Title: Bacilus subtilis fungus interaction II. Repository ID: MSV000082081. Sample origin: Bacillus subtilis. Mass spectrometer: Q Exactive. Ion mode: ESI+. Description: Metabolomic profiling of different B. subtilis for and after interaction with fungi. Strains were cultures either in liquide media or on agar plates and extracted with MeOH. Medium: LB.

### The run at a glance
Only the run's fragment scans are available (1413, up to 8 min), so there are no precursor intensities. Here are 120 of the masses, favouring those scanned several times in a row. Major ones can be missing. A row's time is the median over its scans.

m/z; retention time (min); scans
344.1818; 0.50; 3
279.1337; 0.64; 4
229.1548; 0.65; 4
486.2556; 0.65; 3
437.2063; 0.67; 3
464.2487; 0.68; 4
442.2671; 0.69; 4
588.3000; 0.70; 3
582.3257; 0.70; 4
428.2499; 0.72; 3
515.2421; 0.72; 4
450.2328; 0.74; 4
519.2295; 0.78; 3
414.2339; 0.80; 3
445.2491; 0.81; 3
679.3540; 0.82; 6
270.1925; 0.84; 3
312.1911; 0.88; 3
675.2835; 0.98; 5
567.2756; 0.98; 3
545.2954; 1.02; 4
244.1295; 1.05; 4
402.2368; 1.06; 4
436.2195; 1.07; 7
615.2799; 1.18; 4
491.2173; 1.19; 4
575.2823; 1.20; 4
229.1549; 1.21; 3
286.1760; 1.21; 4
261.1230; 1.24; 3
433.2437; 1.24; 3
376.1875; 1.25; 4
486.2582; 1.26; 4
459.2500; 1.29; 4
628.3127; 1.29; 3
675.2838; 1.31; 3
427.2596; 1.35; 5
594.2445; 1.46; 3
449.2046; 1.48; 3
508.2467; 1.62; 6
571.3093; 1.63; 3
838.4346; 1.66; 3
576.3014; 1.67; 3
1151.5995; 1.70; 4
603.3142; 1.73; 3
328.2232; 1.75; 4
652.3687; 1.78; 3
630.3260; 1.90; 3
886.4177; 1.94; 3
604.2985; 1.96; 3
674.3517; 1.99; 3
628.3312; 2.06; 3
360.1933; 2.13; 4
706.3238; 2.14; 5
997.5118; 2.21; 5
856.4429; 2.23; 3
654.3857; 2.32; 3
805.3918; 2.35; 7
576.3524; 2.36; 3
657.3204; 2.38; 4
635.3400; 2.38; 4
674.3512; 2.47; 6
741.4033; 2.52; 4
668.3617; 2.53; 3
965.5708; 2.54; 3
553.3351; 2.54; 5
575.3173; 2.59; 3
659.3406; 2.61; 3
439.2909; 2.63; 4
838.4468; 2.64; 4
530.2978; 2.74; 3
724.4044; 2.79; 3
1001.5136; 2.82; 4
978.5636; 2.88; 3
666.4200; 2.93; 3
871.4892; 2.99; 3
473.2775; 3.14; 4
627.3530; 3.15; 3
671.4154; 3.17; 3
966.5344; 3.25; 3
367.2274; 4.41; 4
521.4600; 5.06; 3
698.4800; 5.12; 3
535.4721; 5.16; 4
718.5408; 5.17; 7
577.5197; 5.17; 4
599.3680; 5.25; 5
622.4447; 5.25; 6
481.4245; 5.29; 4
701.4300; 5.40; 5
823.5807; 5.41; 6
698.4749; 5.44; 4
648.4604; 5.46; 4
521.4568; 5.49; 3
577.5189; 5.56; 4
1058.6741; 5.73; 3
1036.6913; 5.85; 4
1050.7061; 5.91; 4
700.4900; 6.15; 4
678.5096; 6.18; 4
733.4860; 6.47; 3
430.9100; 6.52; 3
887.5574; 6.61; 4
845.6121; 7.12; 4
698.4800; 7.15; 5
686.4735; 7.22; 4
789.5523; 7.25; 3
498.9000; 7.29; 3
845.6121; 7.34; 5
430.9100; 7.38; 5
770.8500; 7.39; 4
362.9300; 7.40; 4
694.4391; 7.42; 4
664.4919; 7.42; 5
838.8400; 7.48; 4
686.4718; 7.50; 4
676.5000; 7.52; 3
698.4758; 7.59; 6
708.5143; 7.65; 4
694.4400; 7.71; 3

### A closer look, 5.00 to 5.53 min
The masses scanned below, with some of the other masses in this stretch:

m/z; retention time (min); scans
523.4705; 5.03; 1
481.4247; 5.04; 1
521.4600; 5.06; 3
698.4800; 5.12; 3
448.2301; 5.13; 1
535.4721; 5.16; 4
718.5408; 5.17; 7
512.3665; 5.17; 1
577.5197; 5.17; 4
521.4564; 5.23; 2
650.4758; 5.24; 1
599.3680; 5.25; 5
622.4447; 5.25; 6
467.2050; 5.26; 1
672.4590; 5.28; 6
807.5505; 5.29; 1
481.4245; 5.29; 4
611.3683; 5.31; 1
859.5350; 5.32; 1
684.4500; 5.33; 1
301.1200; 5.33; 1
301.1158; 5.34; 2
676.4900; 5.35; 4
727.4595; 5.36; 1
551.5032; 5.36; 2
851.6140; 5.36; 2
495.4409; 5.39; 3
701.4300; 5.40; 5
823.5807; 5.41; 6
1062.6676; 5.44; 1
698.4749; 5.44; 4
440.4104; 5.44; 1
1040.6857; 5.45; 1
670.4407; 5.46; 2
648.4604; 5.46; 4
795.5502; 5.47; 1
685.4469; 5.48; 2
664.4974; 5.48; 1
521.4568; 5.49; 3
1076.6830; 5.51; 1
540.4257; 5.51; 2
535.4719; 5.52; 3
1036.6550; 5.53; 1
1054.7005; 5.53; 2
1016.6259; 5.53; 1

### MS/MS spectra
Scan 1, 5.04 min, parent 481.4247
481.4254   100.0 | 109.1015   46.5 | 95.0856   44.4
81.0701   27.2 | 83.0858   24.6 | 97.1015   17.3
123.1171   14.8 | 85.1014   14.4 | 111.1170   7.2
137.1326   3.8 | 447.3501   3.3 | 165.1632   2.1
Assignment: Tentative composition C30H57O4+.
Peak assignments:
- 81.0701 = C6H9+
- 83.0858 = C6H11+
- 85.1014 = C6H13+
- 95.0856 = C7H11+
- 97.1015 = C7H13+
- 109.1015 = C8H13+
- 111.1170 = C8H15+
- 123.1171 = C9H15+
- 137.1326 = C10H17+
- 165.1632 = C12H21+
- 481.4254 = C30H57O4+ precursor

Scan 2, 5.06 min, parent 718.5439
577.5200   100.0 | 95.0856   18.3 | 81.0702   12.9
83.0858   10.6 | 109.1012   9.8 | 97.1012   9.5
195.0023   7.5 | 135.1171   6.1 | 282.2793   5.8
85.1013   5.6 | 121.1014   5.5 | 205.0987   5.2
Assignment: Small ions: 135.1171 C10H15+, 121.1014 C9H13+, 109.1012 C8H13+, 97.1012 C7H13+, 95.0856 C7H11+, 85.1013 C6H13+, 83.0858 C6H11+, 81.0702 C6H9+.

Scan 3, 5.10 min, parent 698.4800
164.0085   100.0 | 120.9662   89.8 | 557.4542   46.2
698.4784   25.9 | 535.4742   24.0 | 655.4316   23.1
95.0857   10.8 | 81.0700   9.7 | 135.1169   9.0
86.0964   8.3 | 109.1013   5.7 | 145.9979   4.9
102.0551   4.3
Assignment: Small ions: 135.1169 C10H15+, 109.1013 C8H13+, 95.0857 C7H11+, 86.0964 C5H12N+, 81.0700 C6H9+.

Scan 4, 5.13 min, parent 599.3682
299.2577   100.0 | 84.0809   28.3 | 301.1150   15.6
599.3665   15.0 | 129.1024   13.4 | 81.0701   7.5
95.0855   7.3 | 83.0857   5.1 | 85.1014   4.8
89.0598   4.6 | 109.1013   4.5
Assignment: Small ions: 129.1024 C6H13N2O+, 95.0855 C7H11+, 84.0809 C5H10N+, 83.0857 C6H11+, 81.0701 C6H9+. Candidate ion formulas, none certain: C34H51N2O7+ 0.17.

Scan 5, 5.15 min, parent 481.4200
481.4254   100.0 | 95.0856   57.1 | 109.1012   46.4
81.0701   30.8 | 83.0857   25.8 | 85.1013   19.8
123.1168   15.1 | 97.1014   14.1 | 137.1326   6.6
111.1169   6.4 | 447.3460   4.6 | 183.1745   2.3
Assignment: Small ions: 137.1326 C10H17+, 123.1168 C9H15+, 111.1169 C8H15+, 109.1012 C8H13+, 97.1014 C7H13+, 95.0856 C7H11+, 85.1013 C6H13+, 83.0857 C6H11+, 81.0701 C6H9+. Candidate ion formulas, none certain: C29H57N2OS+ 0.10.

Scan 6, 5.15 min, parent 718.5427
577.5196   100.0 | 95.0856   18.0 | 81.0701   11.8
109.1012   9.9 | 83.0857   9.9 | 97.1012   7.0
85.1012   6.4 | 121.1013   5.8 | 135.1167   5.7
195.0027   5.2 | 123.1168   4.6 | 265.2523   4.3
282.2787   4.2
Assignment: Small ions: 135.1167 C10H15+, 121.1013 C9H13+, 109.1012 C8H13+, 97.1012 C7H13+, 95.0856 C7H11+, 85.1012 C6H13+, 83.0857 C6H11+, 81.0701 C6H9+. Candidate ion formulas, none certain: C46H72NO5+ 0.30.

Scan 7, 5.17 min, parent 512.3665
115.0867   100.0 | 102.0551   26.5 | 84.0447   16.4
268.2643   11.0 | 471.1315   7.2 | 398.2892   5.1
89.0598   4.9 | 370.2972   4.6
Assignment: Small ions: 115.0867 C5H11N2O+, 102.0551 C4H8NO2+, 84.0447 C4H6NO+.

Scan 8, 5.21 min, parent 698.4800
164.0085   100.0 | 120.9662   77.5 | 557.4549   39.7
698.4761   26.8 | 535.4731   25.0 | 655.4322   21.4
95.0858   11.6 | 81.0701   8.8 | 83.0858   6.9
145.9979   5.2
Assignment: Small ions: 95.0858 C7H11+, 83.0858 C6H11+, 81.0701 C6H9+.

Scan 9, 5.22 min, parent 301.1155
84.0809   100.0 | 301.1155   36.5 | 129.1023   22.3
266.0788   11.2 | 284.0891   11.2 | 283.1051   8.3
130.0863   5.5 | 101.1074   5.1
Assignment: C9H22N2O7P+; most likely C9H21N2O7P as [M+H]+. No structure assigned.
Structure candidates for C9H21N2O7P [M+H]+, most likely first:
- NCCCCC(N)C(=O)OCC(O)COP(=O)(O)O (in silico), p=18%
- something else, p=82%
Peak assignments:
- 84.0809 = C5H10N+
- 101.1074 = C5H13N2+
- 129.1023 = C6H13N2O+
- 130.0863 = C6H12NO2+
- 266.0788 = C9H17NO6P+ (loss of H2O + NH3)
- 283.1051 = C9H20N2O6P+ (loss of H2O)
- 284.0891 = C9H19NO7P+ (loss of NH3)
- 301.1155 = C9H22N2O7P+ precursor

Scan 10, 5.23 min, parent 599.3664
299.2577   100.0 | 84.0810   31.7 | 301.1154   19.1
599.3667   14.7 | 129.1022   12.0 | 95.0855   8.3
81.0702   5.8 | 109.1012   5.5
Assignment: Small ions: 129.1022 C6H13N2O+, 109.1012 C8H13+, 95.0855 C7H11+, 84.0810 C5H10N+, 81.0702 C6H9+. Candidate ion formulas, none certain: C29H51N4O9+ 0.22.

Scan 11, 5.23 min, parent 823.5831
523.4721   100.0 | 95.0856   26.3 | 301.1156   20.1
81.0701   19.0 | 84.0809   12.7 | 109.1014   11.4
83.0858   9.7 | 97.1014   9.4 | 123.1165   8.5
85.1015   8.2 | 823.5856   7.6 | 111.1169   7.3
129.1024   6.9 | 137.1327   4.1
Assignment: [M+H]+ of C42H83N2O11P; a weak lead is CCCCCCCCCCCCCCC(=O)OCC(COP(=O)(O)OCC(O)COC(=O)C(N)CCCCN)OC(=O)CCCCCCCCCCCCCC or something close to it. Class: Glycerophospholipids.
Structure candidates for C42H83N2O11P [M+H]+, most likely first:
- CCCCCCCCCCCCCCC(=O)OCC(COP(=O)(O)OCC(O)COC(=O)C(N)CCCCN)OC(=O)CCCCCCCCCCCCCC, p=32%
- CC(C)CCCCCCCCCCCC(=O)OCC(COP(=O)(O)OCC(O)COC(=O)C(N)CCCCN)OC(=O)CCCCCCCCCCCC(C)C (in silico), p=6%
- something else, p=62%
Peak assignments:
- 81.0701 = C6H9+
- 83.0858 = C6H11+
- 84.0809 = C5H10N+
- 85.1015 = C6H13+
- 95.0856 = C7H11+
- 97.1014 = C7H13+
- 109.1014 = C8H13+
- 111.1169 = C8H15+
- 123.1165 = C9H15+
- 129.1024 = C6H13N2O+
- 137.1327 = C10H17+
- 523.4721 = C33H63O4+
- 823.5856 = C42H84N2O11P+ precursor

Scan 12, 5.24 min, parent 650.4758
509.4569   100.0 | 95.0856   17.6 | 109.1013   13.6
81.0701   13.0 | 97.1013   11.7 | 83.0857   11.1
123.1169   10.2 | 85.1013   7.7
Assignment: [M+H]+ of PE 29:0, C34H68NO8P (rule-based lipid annotation).
Peak assignments:
- 81.0701 = C6H9+
- 83.0857 = C6H11+
- 85.1013 = C6H13+
- 95.0856 = C7H11+
- 97.1013 = C7H13+
- 109.1013 = C8H13+
- 123.1169 = C9H15+
- 509.4569 = C32H61O4+

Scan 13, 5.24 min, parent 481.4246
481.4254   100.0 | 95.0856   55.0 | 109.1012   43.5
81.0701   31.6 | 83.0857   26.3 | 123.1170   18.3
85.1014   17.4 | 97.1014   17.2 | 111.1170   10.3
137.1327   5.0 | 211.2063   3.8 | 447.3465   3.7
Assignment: Tentative composition C30H57O4+.
Peak assignments:
- 81.0701 = C6H9+
- 83.0857 = C6H11+
- 85.1014 = C6H13+
- 95.0856 = C7H11+
- 97.1014 = C7H13+
- 109.1012 = C8H13+
- 111.1170 = C8H15+
- 123.1170 = C9H15+
- 137.1327 = C10H17+
- 211.2063 = C14H27O+
- 481.4254 = C30H57O4+ precursor

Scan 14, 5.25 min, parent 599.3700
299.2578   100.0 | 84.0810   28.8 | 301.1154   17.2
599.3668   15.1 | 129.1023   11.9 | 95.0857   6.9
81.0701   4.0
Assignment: Candidate ion formulas, none certain: C34H51N2O7+ 0.71. Assuming C34H51N2O7+: assigned ions: 299.2578 C18H35O3+, 129.1023 C6H13N2O+, 95.0857 C7H11+, 84.0810 C5H10N+, 81.0701 C6H9+.

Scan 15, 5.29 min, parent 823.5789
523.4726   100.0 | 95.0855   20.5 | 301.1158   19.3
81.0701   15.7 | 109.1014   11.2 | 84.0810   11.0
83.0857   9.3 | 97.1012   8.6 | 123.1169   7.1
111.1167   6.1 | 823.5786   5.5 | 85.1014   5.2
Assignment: [M+H]+ of C42H83N2O11P; a weak lead is CCCCCCCCCCCCCCC(=O)OCC(COP(=O)(O)OCC(O)COC(=O)C(N)CCCCN)OC(=O)CCCCCCCCCCCCCC or something close to it. Class: Glycerophospholipids.
Structure candidates for C42H83N2O11P [M+H]+, most likely first:
- CCCCCCCCCCCCCCC(=O)OCC(COP(=O)(O)OCC(O)COC(=O)C(N)CCCCN)OC(=O)CCCCCCCCCCCCCC, p=32%
- CC(C)CCCCCCCCCCCC(=O)OCC(COP(=O)(O)OCC(O)COC(=O)C(N)CCCCN)OC(=O)CCCCCCCCCCCC(C)C (in silico), p=6%
- something else, p=62%
Peak assignments:
- 81.0701 = C6H9+
- 83.0857 = C6H11+
- 84.0810 = C5H10N+
- 85.1014 = C6H13+
- 95.0855 = C7H11+
- 97.1012 = C7H13+
- 109.1014 = C8H13+
- 111.1167 = C8H15+
- 123.1169 = C9H15+
- 301.1158 = C9H22N2O7P+
- 523.4726 = C33H63O4+
- 823.5786 = C42H84N2O11P+ precursor

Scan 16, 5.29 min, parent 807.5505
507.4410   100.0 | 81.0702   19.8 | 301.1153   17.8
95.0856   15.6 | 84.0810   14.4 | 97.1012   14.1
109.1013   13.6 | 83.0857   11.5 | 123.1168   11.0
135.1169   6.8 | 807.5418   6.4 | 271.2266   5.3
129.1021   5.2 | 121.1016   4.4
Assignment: Small ions: 135.1169 C10H15+, 129.1021 C6H13N2O+, 123.1168 C9H15+, 109.1013 C8H13+, 97.1012 C7H13+, 95.0856 C7H11+, 84.0810 C5H10N+, 83.0857 C6H11+, 81.0702 C6H9+.

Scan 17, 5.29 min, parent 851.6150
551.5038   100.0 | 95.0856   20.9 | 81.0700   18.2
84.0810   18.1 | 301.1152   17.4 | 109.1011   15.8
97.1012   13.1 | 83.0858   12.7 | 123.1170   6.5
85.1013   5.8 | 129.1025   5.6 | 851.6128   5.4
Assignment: C44H88N2O11P+; most likely C44H87N2O11P as [M+H]+. No structure assigned. Class: Glycerophospholipids.
Structure candidates for C44H87N2O11P [M+H]+, most likely first:
- CCC(C)CCCCCCCCCCCCC(=O)OCC(COP(=O)(O)OCC(O)COC(=O)C(N)CCCCN)OC(=O)CCCCCCCCCCC(C)CC, p=29%
- CCCCCCCCCCCCCCCC(=O)OCC(COP(=O)(O)OCC(O)COC(=O)C(N)CCCCN)OC(=O)CCCCCCCCCCCCCCC, p=17%
- CCCCCCCCCCCCCCCCC(=O)OCC(COP(=O)(O)OCC(O)COC(=O)C(N)CCCCN)OC(=O)CCCCCCCCCCCCCC, p=13%
- something else, p=41%
Peak assignments:
- 81.0700 = C6H9+
- 83.0858 = C6H11+
- 84.0810 = C5H10N+
- 85.1013 = C6H13+
- 95.0856 = C7H11+
- 97.1012 = C7H13+
- 109.1011 = C8H13+
- 123.1170 = C9H15+
- 129.1025 = C6H13N2O+
- 551.5038 = C35H67O4+
- 851.6128 = C44H88N2O11P+ precursor

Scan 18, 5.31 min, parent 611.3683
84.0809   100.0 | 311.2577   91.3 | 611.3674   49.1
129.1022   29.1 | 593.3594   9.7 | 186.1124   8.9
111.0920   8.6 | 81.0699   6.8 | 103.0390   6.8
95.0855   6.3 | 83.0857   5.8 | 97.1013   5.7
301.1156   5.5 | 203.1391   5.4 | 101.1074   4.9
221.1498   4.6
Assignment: C28H56N2O10P+; most likely C28H55N2O10P as [M+H]+. No structure assigned.
Structure candidates for C28H55N2O10P [M+H]+, most likely first:
- CCCCCCC=CCCCCCCCC(=O)OCC(O)COP(=O)(O)OCC(O)COC(=O)C(N)CCCCN (in silico), p=8%
- CCCCCCC=CCCCCCCCC(=O)OC(CO)COP(=O)(O)OCC(O)COC(=O)C(N)CCCCN (in silico), p=4%
- something else, p=88%
Peak assignments:
- 81.0699 = C6H9+
- 83.0857 = C6H11+
- 84.0809 = C5H10N+
- 95.0855 = C7H11+
- 97.1013 = C7H13+
- 101.1074 = C5H13N2+
- 103.0390 = C4H7O3+
- 111.0920 = C6H11N2+
- 129.1022 = C6H13N2O+
- 186.1124 = C9H16NO3+
- 203.1391 = C9H19N2O3+
- 221.1498 = C9H21N2O4+
- 311.2577 = C19H35O3+
- 611.3674 = C28H56N2O10P+ precursor

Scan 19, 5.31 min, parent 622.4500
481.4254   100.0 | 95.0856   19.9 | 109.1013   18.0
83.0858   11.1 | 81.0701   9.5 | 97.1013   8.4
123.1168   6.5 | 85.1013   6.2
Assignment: Small ions: 123.1168 C9H15+, 109.1013 C8H13+, 97.1013 C7H13+, 95.0856 C7H11+, 85.1013 C6H13+, 83.0858 C6H11+, 81.0701 C6H9+. Candidate ion formulas, none certain: C36H64NO5S+ 0.09.

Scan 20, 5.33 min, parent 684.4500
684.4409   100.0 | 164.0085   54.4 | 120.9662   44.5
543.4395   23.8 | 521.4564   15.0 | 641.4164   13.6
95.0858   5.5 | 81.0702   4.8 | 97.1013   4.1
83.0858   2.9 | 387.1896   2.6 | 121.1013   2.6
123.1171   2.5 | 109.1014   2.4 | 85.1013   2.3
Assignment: Small ions: 97.1013 C7H13+, 95.0858 C7H11+, 83.0858 C6H11+, 81.0702 C6H9+.

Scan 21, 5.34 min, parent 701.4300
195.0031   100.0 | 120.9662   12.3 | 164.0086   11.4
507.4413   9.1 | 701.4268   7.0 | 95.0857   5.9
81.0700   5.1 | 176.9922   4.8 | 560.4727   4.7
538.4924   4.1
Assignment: Small ions: 95.0857 C7H11+, 81.0700 C6H9+.

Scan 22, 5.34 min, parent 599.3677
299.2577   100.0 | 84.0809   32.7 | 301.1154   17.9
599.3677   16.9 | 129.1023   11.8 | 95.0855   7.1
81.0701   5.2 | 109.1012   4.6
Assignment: Small ions: 129.1023 C6H13N2O+, 95.0855 C7H11+, 84.0809 C5H10N+, 81.0701 C6H9+. Candidate ion formulas, none certain: C34H51N2O7+ 0.10.

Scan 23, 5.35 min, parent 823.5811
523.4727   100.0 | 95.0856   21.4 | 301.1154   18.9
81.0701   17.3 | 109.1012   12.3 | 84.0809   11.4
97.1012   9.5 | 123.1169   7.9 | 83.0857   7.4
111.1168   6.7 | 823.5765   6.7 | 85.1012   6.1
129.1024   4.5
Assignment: [M+H]+ of C42H83N2O11P; a weak lead is CCCCCCCCCCCCCCC(=O)OCC(COP(=O)(O)OCC(O)COC(=O)C(N)CCCCN)OC(=O)CCCCCCCCCCCCCC or something close to it. Class: Glycerophospholipids.
Structure candidates for C42H83N2O11P [M+H]+, most likely first:
- CCCCCCCCCCCCCCC(=O)OCC(COP(=O)(O)OCC(O)COC(=O)C(N)CCCCN)OC(=O)CCCCCCCCCCCCCC, p=32%
- CC(C)CCCCCCCCCCCC(=O)OCC(COP(=O)(O)OCC(O)COC(=O)C(N)CCCCN)OC(=O)CCCCCCCCCCCC(C)C (in silico), p=6%
- something else, p=62%
Peak assignments:
- 81.0701 = C6H9+
- 83.0857 = C6H11+
- 84.0809 = C5H10N+
- 85.1012 = C6H13+
- 95.0856 = C7H11+
- 97.1012 = C7H13+
- 109.1012 = C8H13+
- 111.1168 = C8H15+
- 123.1169 = C9H15+
- 129.1024 = C6H13N2O+
- 523.4727 = C33H63O4+
- 823.5765 = C42H84N2O11P+ precursor

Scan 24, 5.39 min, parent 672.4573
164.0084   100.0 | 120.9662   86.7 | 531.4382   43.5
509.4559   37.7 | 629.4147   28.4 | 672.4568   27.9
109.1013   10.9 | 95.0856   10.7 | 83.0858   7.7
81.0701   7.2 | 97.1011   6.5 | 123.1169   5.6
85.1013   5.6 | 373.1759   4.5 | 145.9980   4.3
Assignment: [M+Na]+ of PE 29:0, C34H68NO8P.
Peak assignments:
- 81.0701 = C6H9+
- 83.0858 = C6H11+
- 85.1013 = C6H13+
- 95.0856 = C7H11+
- 97.1011 = C7H13+
- 109.1013 = C8H13+
- 123.1169 = C9H15+
- 145.9980 = C2H6NNaO3P+
- 164.0084 = C2H8NNaO4P+
- 373.1759 = C16H31NaO6P+
- 531.4382 = C32H60NaO4+
- 629.4147 = C32H63NaO8P+ (loss of C2H5N)
- 672.4568 = C34H68NNaO8P+ precursor

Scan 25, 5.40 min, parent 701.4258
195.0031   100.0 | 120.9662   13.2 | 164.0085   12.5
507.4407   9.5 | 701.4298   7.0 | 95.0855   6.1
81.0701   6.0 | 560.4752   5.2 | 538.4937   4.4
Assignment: Small ions: 95.0855 C7H11+, 81.0701 C6H9+.

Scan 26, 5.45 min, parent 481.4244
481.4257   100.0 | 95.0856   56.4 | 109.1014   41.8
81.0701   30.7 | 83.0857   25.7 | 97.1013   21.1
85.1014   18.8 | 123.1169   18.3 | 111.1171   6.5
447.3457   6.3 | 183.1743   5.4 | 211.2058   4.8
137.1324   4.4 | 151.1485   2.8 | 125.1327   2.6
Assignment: Tentative composition C30H57O4+.
Peak assignments:
- 81.0701 = C6H9+
- 83.0857 = C6H11+
- 85.1014 = C6H13+
- 95.0856 = C7H11+
- 97.1013 = C7H13+
- 109.1014 = C8H13+
- 111.1171 = C8H15+
- 123.1169 = C9H15+
- 125.1327 = C9H17+
- 137.1324 = C10H17+
- 151.1485 = C11H19+
- 183.1743 = C12H23O+
- 211.2058 = C14H27O+
- 481.4257 = C30H57O4+ precursor

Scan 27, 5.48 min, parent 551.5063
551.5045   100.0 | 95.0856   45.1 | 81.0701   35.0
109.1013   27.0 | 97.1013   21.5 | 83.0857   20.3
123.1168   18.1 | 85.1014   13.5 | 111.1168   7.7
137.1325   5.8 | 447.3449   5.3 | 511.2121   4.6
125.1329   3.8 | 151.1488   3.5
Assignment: Tentative composition C35H67O4+. Class: Glycerolipids.
Peak assignments:
- 81.0701 = C6H9+
- 83.0857 = C6H11+
- 85.1014 = C6H13+
- 95.0856 = C7H11+
- 97.1013 = C7H13+
- 109.1013 = C8H13+
- 111.1168 = C8H15+
- 123.1168 = C9H15+
- 125.1329 = C9H17+
- 137.1325 = C10H17+
- 151.1488 = C11H19+
- 551.5045 = C35H67O4+ precursor

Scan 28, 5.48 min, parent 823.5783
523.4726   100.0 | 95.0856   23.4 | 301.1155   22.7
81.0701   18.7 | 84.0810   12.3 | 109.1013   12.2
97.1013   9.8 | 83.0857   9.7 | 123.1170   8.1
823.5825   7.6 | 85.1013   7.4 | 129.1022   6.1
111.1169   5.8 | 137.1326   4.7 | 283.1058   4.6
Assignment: [M+H]+ of C42H83N2O11P; a weak lead is CCCCCCCCCCCCCCC(=O)OCC(COP(=O)(O)OCC(O)COC(=O)C(N)CCCCN)OC(=O)CCCCCCCCCCCCCC or something close to it. Class: Glycerophospholipids.
Structure candidates for C42H83N2O11P [M+H]+, most likely first:
- CCCCCCCCCCCCCCC(=O)OCC(COP(=O)(O)OCC(O)COC(=O)C(N)CCCCN)OC(=O)CCCCCCCCCCCCCC, p=32%
- CC(C)CCCCCCCCCCCC(=O)OCC(COP(=O)(O)OCC(O)COC(=O)C(N)CCCCN)OC(=O)CCCCCCCCCCCC(C)C (in silico), p=6%
- something else, p=62%
Peak assignments:
- 81.0701 = C6H9+
- 83.0857 = C6H11+
- 84.0810 = C5H10N+
- 85.1013 = C6H13+
- 95.0856 = C7H11+
- 97.1013 = C7H13+
- 109.1013 = C8H13+
- 111.1169 = C8H15+
- 123.1170 = C9H15+
- 129.1022 = C6H13N2O+
- 137.1326 = C10H17+
- 283.1058 = C9H20N2O6P+
- 523.4726 = C33H63O4+
- 823.5825 = C42H84N2O11P+ precursor

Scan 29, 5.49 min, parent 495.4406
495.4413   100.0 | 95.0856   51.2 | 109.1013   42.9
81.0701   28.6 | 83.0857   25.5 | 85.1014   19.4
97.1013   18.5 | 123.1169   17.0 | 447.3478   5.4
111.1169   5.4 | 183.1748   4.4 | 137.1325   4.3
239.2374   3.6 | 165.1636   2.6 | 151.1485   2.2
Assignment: Tentative composition C31H59O4+.
Peak assignments:
- 81.0701 = C6H9+
- 83.0857 = C6H11+
- 85.1014 = C6H13+
- 95.0856 = C7H11+
- 97.1013 = C7H13+
- 109.1013 = C8H13+
- 111.1169 = C8H15+
- 123.1169 = C9H15+
- 137.1325 = C10H17+
- 151.1485 = C11H19+
- 165.1636 = C12H21+
- 183.1748 = C12H23O+
- 239.2374 = C16H31O+
- 495.4413 = C31H59O4+ precursor

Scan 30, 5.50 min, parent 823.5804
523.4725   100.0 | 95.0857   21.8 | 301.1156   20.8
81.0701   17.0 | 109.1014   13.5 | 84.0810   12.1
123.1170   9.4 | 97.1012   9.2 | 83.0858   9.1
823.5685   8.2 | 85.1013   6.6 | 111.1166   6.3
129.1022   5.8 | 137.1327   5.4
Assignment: [M+H]+ of C42H83N2O11P; a weak lead is CCCCCCCCCCCCCCC(=O)OCC(COP(=O)(O)OCC(O)COC(=O)C(N)CCCCN)OC(=O)CCCCCCCCCCCCCC or something close to it. Class: Glycerophospholipids.
Structure candidates for C42H83N2O11P [M+H]+, most likely first:
- CCCCCCCCCCCCCCC(=O)OCC(COP(=O)(O)OCC(O)COC(=O)C(N)CCCCN)OC(=O)CCCCCCCCCCCCCC, p=32%
- CC(C)CCCCCCCCCCCC(=O)OCC(COP(=O)(O)OCC(O)COC(=O)C(N)CCCCN)OC(=O)CCCCCCCCCCCC(C)C (in silico), p=6%
- something else, p=62%
Peak assignments:
- 81.0701 = C6H9+
- 83.0858 = C6H11+
- 84.0810 = C5H10N+
- 85.1013 = C6H13+
- 95.0857 = C7H11+
- 97.1012 = C7H13+
- 109.1014 = C8H13+
- 111.1166 = C8H15+
- 123.1170 = C9H15+
- 129.1022 = C6H13N2O+
- 137.1327 = C10H17+
- 523.4725 = C33H63O4+

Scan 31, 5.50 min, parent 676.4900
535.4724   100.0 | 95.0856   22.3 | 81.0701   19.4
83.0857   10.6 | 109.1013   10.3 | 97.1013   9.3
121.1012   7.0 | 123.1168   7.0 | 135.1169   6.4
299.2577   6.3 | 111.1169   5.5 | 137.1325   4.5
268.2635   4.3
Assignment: Fragments are those of a phosphatidylethanolamine. Mass fits PE 31:1, C36H70NO8P, as [M+H]+.
Peak assignments:
- 81.0701 = C6H9+
- 83.0857 = C6H11+
- 95.0856 = C7H11+
- 97.1013 = C7H13+
- 109.1013 = C8H13+
- 111.1169 = C8H15+
- 121.1012 = C9H13+
- 123.1168 = C9H15+
- 135.1169 = C10H15+
- 137.1325 = C10H17+
- 268.2635 = C17H34NO+
- 299.2577 = C18H35O3+
- 535.4724 = C34H63O4+

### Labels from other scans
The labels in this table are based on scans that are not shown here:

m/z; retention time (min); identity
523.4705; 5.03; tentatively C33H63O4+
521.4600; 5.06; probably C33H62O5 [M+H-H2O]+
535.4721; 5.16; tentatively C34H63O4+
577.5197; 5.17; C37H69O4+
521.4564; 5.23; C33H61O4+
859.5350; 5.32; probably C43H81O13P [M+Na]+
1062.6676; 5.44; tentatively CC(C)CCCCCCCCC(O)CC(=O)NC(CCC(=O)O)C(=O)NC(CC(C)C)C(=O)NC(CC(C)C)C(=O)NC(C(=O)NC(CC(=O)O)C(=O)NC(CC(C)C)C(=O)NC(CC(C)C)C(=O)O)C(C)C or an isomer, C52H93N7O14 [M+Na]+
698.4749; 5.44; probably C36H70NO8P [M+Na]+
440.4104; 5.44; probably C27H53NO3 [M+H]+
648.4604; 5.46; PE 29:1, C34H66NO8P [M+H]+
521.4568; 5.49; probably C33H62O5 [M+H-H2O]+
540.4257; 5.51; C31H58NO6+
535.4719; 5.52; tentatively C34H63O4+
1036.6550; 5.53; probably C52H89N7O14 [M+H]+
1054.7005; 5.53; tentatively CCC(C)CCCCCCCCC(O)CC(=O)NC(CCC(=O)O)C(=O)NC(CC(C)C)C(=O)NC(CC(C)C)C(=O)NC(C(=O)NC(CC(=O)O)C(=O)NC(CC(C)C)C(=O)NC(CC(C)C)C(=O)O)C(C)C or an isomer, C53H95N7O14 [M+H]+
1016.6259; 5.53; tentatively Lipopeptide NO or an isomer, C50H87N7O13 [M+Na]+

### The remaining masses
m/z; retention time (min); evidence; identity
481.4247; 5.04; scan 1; tentatively C30H57O4+
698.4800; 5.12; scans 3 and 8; not assigned
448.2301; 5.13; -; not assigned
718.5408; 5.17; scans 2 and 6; not assigned
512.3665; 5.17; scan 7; not assigned
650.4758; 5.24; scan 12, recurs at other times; PE 29:0, C34H68NO8P [M+H]+ (perhaps background, or a peak's tail)
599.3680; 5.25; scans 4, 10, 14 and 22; not assigned
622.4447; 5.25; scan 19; not assigned
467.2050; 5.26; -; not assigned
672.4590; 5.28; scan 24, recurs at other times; PE 29:0, C34H68NO8P [M+Na]+ (perhaps background, or a peak's tail)
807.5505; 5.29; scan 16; not assigned
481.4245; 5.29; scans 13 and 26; tentatively C30H57O4+
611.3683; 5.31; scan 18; probably C28H55N2O10P [M+H]+
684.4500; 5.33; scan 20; not assigned
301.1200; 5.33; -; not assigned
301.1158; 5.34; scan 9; probably C9H21N2O7P [M+H]+
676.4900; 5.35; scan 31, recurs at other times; PE 31:1, C36H70NO8P [M+H]+ (perhaps background, or a peak's tail)
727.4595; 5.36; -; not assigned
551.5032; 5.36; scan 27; tentatively C35H67O4+
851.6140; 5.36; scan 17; probably C44H87N2O11P [M+H]+
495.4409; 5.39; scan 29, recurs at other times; tentatively C31H59O4+ (perhaps background, or a peak's tail)
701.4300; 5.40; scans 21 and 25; not assigned
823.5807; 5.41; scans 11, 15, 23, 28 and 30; tentatively CCCCCCCCCCCCCCC(=O)OCC(COP(=O)(O)OCC(O)COC(=O)C(N)CCCCN)OC(=O)CCCCCCCCCCCCCC or an isomer, C42H83N2O11P [M+H]+
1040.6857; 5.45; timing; probably [M+H]+ of the molecule that gives 1062.6676 (C52H93N7O14)
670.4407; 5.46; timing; probably [M+Na]+ of the molecule that gives 648.4604 (PE 29:1)
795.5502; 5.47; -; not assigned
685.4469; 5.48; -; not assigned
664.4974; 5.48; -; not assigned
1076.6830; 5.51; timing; probably [M+Na]+ of the molecule that gives 1054.7005 (C53H95N7O14)

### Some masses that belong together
- At 5.44 min, 2 masses probably come from one molecule, tentatively CC(C)CCCCCCCCC(O)CC(=O)NC(CCC(=O)O)C(=O)NC(CC(C)C)C(=O)NC(CC(C)C)C(=O)NC(C(=O)NC(CC(=O)O)C(=O)NC(CC(C)C)C(=O)NC(CC(C)C)C(=O)O)C(C)C or an isomer (C52H93N7O14): 1062.6676 [M+Na]+ and 1040.6857 [M+H]+.
- At 5.46 min, 2 masses probably come from one molecule, PE 29:1 (C34H66NO8P): 648.4604 [M+H]+ and 670.4407 [M+Na]+.
- At 5.53 min, 2 masses probably come from one molecule, tentatively CCC(C)CCCCCCCCC(O)CC(=O)NC(CCC(=O)O)C(=O)NC(CC(C)C)C(=O)NC(CC(C)C)C(=O)NC(C(=O)NC(CC(=O)O)C(=O)NC(CC(C)C)C(=O)NC(CC(C)C)C(=O)O)C(C)C or an isomer (C53H95N7O14): 1054.7005 [M+H]+ and 1076.6830 [M+Na]+.